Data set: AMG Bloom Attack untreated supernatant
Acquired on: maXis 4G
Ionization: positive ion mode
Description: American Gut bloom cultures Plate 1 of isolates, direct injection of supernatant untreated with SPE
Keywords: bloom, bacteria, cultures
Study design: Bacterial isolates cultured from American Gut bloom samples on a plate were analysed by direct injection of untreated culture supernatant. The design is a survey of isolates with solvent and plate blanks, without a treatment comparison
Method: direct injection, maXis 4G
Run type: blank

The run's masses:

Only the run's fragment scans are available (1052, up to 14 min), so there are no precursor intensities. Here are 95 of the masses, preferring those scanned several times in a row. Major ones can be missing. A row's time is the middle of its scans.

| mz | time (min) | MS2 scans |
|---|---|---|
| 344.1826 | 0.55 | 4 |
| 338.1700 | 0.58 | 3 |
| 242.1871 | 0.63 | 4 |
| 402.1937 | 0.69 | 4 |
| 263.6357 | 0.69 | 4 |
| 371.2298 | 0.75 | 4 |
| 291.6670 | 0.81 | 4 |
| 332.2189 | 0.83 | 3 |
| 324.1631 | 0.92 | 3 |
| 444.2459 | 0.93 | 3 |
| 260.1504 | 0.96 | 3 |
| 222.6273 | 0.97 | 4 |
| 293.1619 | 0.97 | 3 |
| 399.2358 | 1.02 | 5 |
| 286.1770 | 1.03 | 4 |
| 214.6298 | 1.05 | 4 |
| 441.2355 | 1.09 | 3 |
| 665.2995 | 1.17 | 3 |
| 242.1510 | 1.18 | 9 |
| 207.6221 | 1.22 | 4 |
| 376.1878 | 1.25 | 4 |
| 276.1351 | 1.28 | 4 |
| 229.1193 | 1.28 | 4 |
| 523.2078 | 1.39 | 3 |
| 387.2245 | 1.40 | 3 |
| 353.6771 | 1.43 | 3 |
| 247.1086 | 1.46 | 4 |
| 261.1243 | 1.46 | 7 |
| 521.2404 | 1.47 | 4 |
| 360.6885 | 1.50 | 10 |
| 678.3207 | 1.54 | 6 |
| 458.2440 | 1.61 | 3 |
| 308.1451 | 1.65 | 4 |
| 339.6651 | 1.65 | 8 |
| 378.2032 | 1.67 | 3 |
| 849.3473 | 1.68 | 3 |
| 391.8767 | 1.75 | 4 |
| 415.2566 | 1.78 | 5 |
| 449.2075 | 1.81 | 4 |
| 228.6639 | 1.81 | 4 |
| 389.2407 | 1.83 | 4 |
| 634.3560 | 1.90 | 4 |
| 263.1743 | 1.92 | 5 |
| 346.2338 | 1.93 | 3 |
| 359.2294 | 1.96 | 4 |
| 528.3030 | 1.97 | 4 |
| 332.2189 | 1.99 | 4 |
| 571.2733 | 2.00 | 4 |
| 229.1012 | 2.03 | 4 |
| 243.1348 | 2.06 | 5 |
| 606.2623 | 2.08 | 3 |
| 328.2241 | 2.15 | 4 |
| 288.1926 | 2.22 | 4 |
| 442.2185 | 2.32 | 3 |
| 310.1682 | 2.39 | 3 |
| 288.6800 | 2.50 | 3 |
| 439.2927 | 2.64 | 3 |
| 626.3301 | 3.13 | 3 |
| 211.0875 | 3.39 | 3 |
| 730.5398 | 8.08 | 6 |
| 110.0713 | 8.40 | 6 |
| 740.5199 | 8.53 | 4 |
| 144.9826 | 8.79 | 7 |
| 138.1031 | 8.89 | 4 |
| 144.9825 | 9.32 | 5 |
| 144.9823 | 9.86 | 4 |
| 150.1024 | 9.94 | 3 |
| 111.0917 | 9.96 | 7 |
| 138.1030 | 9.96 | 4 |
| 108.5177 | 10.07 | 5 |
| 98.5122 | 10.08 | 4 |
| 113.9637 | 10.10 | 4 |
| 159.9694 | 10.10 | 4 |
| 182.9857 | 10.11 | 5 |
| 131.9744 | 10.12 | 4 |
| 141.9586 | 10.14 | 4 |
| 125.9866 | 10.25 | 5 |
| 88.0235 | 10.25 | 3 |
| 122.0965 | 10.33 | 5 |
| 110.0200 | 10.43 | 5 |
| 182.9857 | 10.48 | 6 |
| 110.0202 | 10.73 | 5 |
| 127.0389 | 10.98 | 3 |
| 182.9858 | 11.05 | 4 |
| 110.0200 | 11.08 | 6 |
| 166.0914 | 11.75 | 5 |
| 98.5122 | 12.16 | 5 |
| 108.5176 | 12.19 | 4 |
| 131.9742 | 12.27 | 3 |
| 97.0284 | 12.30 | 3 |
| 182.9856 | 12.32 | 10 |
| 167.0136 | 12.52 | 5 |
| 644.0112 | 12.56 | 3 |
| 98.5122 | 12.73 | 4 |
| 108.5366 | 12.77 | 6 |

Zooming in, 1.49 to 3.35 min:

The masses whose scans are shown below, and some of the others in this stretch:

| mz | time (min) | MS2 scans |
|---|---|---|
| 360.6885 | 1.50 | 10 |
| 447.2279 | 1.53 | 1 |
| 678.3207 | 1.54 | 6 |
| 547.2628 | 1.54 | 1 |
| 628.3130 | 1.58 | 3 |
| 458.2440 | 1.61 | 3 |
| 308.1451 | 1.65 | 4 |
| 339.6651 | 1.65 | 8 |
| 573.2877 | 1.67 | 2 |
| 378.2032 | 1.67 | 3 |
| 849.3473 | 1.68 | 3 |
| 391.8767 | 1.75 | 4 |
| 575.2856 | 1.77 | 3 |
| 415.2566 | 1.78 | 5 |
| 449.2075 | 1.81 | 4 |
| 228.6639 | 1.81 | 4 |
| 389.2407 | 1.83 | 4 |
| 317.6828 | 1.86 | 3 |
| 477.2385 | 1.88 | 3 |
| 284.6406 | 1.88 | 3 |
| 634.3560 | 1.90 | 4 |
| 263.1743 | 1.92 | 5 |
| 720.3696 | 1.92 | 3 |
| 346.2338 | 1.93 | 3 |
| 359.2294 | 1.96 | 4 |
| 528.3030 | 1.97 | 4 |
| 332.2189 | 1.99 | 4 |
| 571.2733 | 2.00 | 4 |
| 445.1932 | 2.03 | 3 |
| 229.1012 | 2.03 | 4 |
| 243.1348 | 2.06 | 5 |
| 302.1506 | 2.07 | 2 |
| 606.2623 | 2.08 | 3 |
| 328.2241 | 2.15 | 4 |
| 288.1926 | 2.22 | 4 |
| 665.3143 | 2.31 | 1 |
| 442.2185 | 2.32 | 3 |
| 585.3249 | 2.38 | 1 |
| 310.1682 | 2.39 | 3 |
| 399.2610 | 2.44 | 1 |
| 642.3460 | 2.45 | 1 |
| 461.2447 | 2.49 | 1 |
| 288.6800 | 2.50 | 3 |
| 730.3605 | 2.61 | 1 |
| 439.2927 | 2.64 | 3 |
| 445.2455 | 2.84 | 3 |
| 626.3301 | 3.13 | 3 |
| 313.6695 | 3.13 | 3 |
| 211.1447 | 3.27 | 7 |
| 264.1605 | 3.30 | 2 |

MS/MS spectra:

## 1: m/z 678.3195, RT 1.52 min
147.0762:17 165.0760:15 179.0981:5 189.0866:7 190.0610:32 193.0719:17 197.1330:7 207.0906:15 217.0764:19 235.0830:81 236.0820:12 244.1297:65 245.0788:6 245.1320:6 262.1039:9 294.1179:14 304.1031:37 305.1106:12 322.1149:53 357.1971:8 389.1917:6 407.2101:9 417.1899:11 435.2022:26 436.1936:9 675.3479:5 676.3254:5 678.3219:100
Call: Best ion formula, uncertain: C29H44N9O10+.
Peak assignments:
147.0762 C5H11N2O3+
165.0760 C6H13O5+
189.0866 C7H13N2O4+
190.0610 C9H8N3O2+
197.1330 C15H17+
207.0906 C14H11N2+
217.0764 C15H9N2+
235.0830 C10H11N4O3+
236.0820 C14H10N3O+
245.0788 C10H9N6O2+
294.1179 C11H20NO8+
678.3219 precursor

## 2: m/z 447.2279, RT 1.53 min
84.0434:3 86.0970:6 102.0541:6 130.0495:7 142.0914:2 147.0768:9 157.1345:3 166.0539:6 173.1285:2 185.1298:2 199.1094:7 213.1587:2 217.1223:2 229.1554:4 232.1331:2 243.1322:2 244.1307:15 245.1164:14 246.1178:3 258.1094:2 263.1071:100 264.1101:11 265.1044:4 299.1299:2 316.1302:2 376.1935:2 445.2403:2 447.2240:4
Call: Best ion formula, uncertain: C19H35N4O6S+.
Peak assignments:
86.0970 C5H12N+
130.0495 C5H8NO3+
147.0768 C5H11N2O3+
166.0539 C5H12NO3S+
245.1164 C15H17O3+
263.1071 C10H19N2O4S+
447.2240 precursor

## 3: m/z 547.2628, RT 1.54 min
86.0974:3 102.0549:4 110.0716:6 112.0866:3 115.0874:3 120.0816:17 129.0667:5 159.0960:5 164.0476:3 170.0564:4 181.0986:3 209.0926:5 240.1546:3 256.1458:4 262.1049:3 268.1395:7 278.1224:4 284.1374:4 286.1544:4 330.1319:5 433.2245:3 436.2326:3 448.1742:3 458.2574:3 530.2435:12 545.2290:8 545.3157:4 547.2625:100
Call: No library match. No confident formula. By mass alone: 120.0816 C8H10N+, 115.0874 C5H11N2O+, 112.0866 C5H10N3+, 102.0549 C4H8NO2+, 86.0974 C5H12N+. Commonly read as 120.0816 (phenylalanine immonium), 86.0974 (leucine or isoleucine immonium), though other structures fit.

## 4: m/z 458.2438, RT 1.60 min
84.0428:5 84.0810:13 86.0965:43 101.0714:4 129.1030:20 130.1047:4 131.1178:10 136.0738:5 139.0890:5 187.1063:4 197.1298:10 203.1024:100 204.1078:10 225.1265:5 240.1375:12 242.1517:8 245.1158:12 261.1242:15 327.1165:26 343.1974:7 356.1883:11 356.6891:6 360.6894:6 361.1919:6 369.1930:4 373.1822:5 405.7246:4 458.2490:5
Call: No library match. No confident formula. By mass alone: 129.1030 C6H13N2O+, 86.0965 C5H12N+, 84.0810 C5H10N+. Commonly read as 86.0965 (leucine or isoleucine immonium), though other structures fit.

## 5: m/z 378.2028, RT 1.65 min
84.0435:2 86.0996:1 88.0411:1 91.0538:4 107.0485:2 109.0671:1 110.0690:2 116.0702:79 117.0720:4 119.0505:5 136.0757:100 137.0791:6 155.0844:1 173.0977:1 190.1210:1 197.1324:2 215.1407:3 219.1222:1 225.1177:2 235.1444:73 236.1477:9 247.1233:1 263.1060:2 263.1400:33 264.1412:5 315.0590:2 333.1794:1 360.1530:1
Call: Tentatively Tyr-Val-Pro, CC(C)C(NC(=O)C(N)Cc1ccc(O)cc1)C(=O)N1CCCC1C(=O)O or a related isomer (C19H27N3O5, [M+H]+). Likely class: Carboxylic acids and derivatives.
Peak assignments:
116.0702 C5H10NO2+
136.0757 C8H10NO+
235.1444 C13H19N2O2+
263.1400 C14H19N2O3+

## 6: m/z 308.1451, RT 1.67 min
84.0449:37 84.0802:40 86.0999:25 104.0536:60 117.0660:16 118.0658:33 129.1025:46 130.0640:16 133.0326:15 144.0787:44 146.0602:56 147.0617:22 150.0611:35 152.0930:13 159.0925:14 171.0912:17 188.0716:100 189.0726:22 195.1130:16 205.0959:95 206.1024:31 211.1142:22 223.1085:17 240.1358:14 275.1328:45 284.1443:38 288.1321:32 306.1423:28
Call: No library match. No confident formula. By mass alone: 118.0658 C8H8N+, 84.0802 C5H10N+, 84.0449 C4H6NO+. Commonly read as 84.0802 (lysine or pipecolate immonium), 84.0449 (glutamate or glutamine fragment), though other structures fit.

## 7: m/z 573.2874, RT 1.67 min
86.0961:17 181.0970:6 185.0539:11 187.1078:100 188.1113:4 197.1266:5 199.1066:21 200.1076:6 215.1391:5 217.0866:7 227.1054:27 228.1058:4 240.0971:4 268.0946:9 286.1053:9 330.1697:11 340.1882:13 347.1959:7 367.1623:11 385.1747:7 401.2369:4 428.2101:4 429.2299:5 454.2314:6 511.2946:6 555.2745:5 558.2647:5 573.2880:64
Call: C24H41N6O10+; most likely C24H40N6O10 as [M+H]+. No structure assigned.
Peak assignments:
86.0961 C5H12N+
181.0970 C9H13N2O2+
187.1078 C8H15N2O3+
215.1391 C10H19N2O3+
217.0866 C13H13O3+
240.0971 C10H14N3O4+
330.1697 C19H24NO4+
347.1959 C19H27N2O4+
385.1747 C21H25N2O5+
429.2299 C14H33N6O9+
454.2314 C20H32N5O7+
555.2745 C24H39N6O9+ (H2O lost)
573.2880 precursor

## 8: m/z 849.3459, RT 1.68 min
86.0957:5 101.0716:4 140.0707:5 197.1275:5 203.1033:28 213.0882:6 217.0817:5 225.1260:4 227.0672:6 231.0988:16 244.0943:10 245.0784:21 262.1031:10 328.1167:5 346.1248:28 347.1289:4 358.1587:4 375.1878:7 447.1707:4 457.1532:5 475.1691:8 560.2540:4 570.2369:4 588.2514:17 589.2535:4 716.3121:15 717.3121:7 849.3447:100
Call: C33H53N8O18+; most likely C33H52N8O18 as [M+H]+. No structure assigned. Likely class: Carboxylic acids and derivatives.
Peak assignments:
86.0957 C5H12N+
101.0716 C4H9N2O+
140.0707 C7H10NO2+
217.0817 C8H13N2O5+
225.1260 C14H15N3+•
849.3447 precursor

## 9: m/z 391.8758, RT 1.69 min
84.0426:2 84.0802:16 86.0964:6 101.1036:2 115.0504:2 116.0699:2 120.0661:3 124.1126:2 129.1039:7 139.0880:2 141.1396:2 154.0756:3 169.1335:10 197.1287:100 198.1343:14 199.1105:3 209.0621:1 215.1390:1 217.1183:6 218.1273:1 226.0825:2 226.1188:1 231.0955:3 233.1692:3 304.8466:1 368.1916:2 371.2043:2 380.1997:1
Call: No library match. No confident formula. By mass alone: 86.0964 C5H12N+, 84.0802 C5H10N+. Commonly read as 84.0802 (lysine or pipecolate immonium), though other structures fit.

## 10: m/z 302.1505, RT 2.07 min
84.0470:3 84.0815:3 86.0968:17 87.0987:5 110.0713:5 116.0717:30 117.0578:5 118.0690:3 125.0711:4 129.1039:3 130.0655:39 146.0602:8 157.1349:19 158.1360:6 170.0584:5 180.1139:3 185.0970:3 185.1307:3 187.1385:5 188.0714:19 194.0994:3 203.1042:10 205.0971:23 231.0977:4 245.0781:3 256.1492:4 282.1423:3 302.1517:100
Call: C16H20N3O3+; most likely C16H19N3O3 as [M+H]+. No structure assigned. Likely class: Carboxylic acids and derivatives.
Peak assignments:
84.0815 C5H10N+
86.0968 C5H12N+
110.0713 C5H8N3+
116.0717 C5H10NO2+
117.0578 C8H7N+•
125.0711 C6H9N2O+
130.0655 C9H8N+
146.0602 C9H8NO+
180.1139 C9H14N3O+
185.0970 C13H13O+
188.0714 C11H10NO2+
203.1042 C11H13N3O+•
205.0971 C11H13N2O2+ (C5H7NO lost)
302.1517 precursor
Ranked candidates for C16H19N3O3 [M+H]+:
prolyltryptophan, O=C(O)C(Cc1c[nH]c2ccccc12)NC(=O)C1CCCN1, p=0.47
trp-pro, NC(Cc1c[nH]c2ccccc12)C(=O)N1CCCC1C(=O)O, p=0.06
not listed, p=0.47

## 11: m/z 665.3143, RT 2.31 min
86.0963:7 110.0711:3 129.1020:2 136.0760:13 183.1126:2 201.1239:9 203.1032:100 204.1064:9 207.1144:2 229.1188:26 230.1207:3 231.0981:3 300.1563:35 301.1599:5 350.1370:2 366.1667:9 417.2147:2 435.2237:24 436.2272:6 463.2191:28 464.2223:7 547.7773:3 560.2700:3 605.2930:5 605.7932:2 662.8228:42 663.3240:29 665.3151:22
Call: C30H45N6O11+; most likely C30H44N6O11 as [M+H]+. No structure assigned. Likely class: Polypeptides.
Peak assignments:
86.0963 C5H12N+
136.0760 C8H10NO+
201.1239 C9H17N2O3+
300.1563 C13H22N3O5+
366.1667 C17H24N3O6+
605.2930 C28H41N6O9+ (C2H4O2 lost)
665.3151 precursor

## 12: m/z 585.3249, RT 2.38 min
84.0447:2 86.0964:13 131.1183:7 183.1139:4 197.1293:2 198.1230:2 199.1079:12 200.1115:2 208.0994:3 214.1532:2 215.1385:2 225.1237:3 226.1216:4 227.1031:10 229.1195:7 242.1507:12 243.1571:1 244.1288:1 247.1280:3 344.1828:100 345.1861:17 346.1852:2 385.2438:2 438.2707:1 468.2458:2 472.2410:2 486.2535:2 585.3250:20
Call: C26H45N6O9+; most likely C26H44N6O9 as [M+H]+. No structure assigned. Likely class: Carboxylic acids and derivatives.
Peak assignments:
86.0964 C5H12N+
131.1183 C6H15N2O+
199.1079 C9H15N2O3+
242.1507 C11H20N3O3+
344.1828 C15H26N3O6+
585.3250 precursor
Ranked candidates for C26H44N6O9 [M+H]+:
CC(C)CC(N)C(=O)NC(CCC(N)=O)C(=O)N1CCCC1C(=O)NC(CCC(=O)O)C(=O)NC(C(=O)O)C(C)C (in silico), p=0.11
CCC(C)C(N)C(=O)NC(CCC(N)=O)C(=O)N1CCCC1C(=O)NC(CCC(=O)O)C(=O)NC(C(=O)O)C(C)C (in silico), p=0.07
not listed, p=0.82

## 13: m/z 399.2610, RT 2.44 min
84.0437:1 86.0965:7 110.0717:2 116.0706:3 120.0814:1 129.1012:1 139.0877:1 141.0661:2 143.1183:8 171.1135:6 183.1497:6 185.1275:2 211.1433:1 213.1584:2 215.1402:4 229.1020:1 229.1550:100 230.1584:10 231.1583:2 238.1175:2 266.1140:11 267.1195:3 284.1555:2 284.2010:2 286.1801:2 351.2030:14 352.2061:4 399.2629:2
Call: C19H35N4O5+; most likely C19H34N4O5 as [M+H]+. No structure assigned. Likely class: Polypeptides.
Peak assignments:
86.0965 C5H12N+
143.1183 C7H15N2O+
171.1135 C8H15N2O2+
183.1497 C10H19N2O+
215.1402 C10H19N2O3+
229.1550 C11H21N2O3+
266.1140 C14H18O5+•
351.2030 C17H27N4O4+
399.2629 precursor
Ranked candidates for C19H34N4O5 [M+H]+:
CCC(C)C(NC(=O)C1CCCN1C(=O)C(NC(=O)C(C)N)C(C)C)C(=O)O, p=0.10
not listed, p=0.90

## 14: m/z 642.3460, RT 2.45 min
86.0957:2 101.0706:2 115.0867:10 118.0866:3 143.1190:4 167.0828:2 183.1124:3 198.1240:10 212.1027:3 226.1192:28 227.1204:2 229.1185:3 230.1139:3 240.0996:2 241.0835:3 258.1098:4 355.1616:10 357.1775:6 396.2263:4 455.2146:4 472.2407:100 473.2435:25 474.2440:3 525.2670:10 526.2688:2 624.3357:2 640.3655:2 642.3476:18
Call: C28H48N7O10+; most likely C28H47N7O10 as [M+H]+. No structure assigned. Likely class: Polypeptides.
Peak assignments:
115.0867 C5H11N2O+
198.1240 C9H16N3O2+
226.1192 C10H16N3O3+
472.2407 C20H34N5O8+
642.3476 precursor
Ranked candidates for C28H47N7O10 [M+H]+:
CCC(C)C(NC(=O)CN)C(=O)N1CCCC1C(=O)NC(CCC(N)=O)C(=O)NC(CCC(=O)O)C(=O)NC(C(=O)O)C(C)C (in silico), p=0.10
not listed, p=0.90

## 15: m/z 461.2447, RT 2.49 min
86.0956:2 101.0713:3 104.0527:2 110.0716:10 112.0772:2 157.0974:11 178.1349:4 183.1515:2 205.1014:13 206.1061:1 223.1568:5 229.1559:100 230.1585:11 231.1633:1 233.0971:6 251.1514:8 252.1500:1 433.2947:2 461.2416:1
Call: The ion is C20H37N4O6S+. Likely class: Carboxylic acids and derivatives.
Peak assignments:
110.0716 C5H8N3+
157.0974 C7H13N2O2+
178.1349 C10H16N3+
229.1559 C11H21N2O3+
251.1514 C12H19N4O2+
461.2416 precursor

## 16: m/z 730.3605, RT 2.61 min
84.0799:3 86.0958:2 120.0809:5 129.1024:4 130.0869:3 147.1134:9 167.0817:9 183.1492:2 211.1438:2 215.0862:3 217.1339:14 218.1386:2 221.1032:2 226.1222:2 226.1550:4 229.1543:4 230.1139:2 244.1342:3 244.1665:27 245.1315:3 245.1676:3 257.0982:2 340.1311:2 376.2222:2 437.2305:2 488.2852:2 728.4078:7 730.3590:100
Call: C35H52N7O8S+; most likely C35H51N7O8S as [M+H]+. No structure assigned.
Peak assignments:
84.0799 C5H10N+
86.0958 C5H12N+
120.0809 C8H10N+
129.1024 C6H13N2O+
130.0869 C6H12NO2+
147.1134 C6H15N2O2+
167.0817 C8H11N2O2+
183.1492 C10H19N2O+
211.1438 C11H19N2O2+
217.1339 C13H17N2O+
226.1550 C11H20N3O2+
229.1543 C11H21N2O3+
244.1665 C11H22N3O3+
730.3590 precursor
Ranked candidates:
CSCCC(NC(=O)C(N)CCC(=O)O)C(=O)N1CCCC1C(=O)NC(Cc1ccccc1)C(=O)N1CCCC1C(=O)NC(CCCCN)C(=O)O as [M+H-H2O]+, p=0.12
CSCCC(NC(=O)C1CCC(=O)N1)C(=O)N1CCCC1C(=O)NC(Cc1ccccc1)C(=O)N1CCCC1C(=O)NC(CCCCN)C(=O)O as [M+H]+ (in silico), p=0.10
not listed, p=0.78

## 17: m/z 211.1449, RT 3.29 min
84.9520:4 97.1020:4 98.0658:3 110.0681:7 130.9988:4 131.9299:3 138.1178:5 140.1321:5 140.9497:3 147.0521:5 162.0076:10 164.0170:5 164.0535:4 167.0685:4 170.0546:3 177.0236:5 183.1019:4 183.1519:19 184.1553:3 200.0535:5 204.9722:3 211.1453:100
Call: C11H19N2O2+; most likely C11H18N2O2 as [M+H]+. No structure assigned.

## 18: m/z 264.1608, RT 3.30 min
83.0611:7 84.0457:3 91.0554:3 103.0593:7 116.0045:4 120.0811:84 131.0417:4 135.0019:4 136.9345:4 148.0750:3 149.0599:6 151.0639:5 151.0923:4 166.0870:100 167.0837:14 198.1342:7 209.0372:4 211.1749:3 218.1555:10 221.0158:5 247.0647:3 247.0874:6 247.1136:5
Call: Tentatively Phe-C6:0, CCCCCC(=O)NC(Cc1ccccc1)C(=O)O or a related isomer (C15H21NO3, [M+H]+). Likely class: Carboxylic acids and derivatives. This scan alone may not settle the call.
Peak assignments:
120.0811 C8H10N+
149.0599 C9H9O2+
166.0870 C9H12NO2+ (C6H10O lost)
218.1555 C14H20NO+ (CH2O2 lost)
Ranked candidates for C15H21NO3 [M+H]+:
Phe-C6:0, CCCCCC(=O)NC(Cc1ccccc1)C(=O)O, p=0.38
2-(4-methylpentanoylamino)-3-phenylpropanoic acid, CC(C)CCC(=O)NC(Cc1ccccc1)C(=O)O, p=0.19
not listed, p=0.43

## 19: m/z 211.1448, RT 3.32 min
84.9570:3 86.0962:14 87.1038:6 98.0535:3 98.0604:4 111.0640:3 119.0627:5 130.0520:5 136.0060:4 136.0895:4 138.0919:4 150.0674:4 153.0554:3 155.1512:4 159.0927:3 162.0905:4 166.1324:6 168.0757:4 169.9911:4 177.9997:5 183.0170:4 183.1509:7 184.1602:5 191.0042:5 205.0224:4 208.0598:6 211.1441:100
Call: Best ion formula, uncertain: C11H19N2O2+.

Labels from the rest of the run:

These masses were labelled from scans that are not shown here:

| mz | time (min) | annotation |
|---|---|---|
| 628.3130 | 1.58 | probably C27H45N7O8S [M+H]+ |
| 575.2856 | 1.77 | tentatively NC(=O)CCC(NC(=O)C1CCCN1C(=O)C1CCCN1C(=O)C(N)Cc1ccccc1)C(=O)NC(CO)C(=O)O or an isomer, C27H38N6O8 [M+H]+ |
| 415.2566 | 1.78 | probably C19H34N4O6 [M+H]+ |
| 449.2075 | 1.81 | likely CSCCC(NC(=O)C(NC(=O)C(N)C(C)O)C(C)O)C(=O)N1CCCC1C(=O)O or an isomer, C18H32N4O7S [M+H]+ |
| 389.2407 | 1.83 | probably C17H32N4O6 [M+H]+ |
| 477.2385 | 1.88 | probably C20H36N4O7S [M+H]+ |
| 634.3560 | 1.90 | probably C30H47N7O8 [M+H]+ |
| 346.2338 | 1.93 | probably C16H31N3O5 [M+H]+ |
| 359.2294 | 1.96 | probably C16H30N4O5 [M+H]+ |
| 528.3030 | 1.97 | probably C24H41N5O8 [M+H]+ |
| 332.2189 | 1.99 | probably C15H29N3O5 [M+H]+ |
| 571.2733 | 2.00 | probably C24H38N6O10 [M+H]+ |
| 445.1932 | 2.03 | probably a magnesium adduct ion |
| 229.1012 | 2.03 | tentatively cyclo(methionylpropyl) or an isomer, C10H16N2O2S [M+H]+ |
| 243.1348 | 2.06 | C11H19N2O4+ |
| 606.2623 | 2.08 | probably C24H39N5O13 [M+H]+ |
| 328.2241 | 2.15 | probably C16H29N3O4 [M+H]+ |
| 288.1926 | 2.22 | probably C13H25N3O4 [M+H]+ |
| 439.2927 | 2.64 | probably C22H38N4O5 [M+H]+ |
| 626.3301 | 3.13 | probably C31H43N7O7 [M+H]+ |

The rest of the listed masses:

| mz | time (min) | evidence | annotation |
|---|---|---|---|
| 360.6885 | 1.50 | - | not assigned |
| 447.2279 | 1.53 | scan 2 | tentatively C19H35N4O6S+ |
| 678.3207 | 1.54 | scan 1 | tentatively C29H44N9O10+ |
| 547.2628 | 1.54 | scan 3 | not assigned |
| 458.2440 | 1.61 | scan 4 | not assigned |
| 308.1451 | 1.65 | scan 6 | not assigned |
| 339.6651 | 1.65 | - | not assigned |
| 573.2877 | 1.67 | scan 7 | probably C24H40N6O10 [M+H]+ |
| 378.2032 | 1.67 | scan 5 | tentatively Tyr-Val-Pro or an isomer, C19H27N3O5 [M+H]+ |
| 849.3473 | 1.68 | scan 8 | probably C33H52N8O18 [M+H]+ |
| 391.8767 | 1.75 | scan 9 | not assigned |
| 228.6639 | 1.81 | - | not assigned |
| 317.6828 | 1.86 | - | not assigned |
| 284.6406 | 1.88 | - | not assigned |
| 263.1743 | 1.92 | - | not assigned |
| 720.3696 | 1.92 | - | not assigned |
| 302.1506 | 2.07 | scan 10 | probably C16H19N3O3 [M+H]+ |
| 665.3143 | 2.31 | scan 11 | probably C30H44N6O11 [M+H]+ |
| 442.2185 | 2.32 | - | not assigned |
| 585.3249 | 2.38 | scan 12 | probably C26H44N6O9 [M+H]+ |
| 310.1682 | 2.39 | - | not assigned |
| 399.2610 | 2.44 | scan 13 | probably C19H34N4O5 [M+H]+ |
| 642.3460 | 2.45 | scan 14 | probably C28H47N7O10 [M+H]+ |
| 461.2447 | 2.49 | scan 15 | C20H37N4O6S+ |
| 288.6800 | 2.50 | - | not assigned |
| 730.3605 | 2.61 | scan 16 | probably C35H51N7O8S [M+H]+ |
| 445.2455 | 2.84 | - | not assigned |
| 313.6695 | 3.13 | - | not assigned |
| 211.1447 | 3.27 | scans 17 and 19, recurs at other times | probably C11H18N2O2 [M+H]+ (perhaps background, or a peak's tail) |
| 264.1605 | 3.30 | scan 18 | tentatively Phe-C6:0 or an isomer, C15H21NO3 [M+H]+ |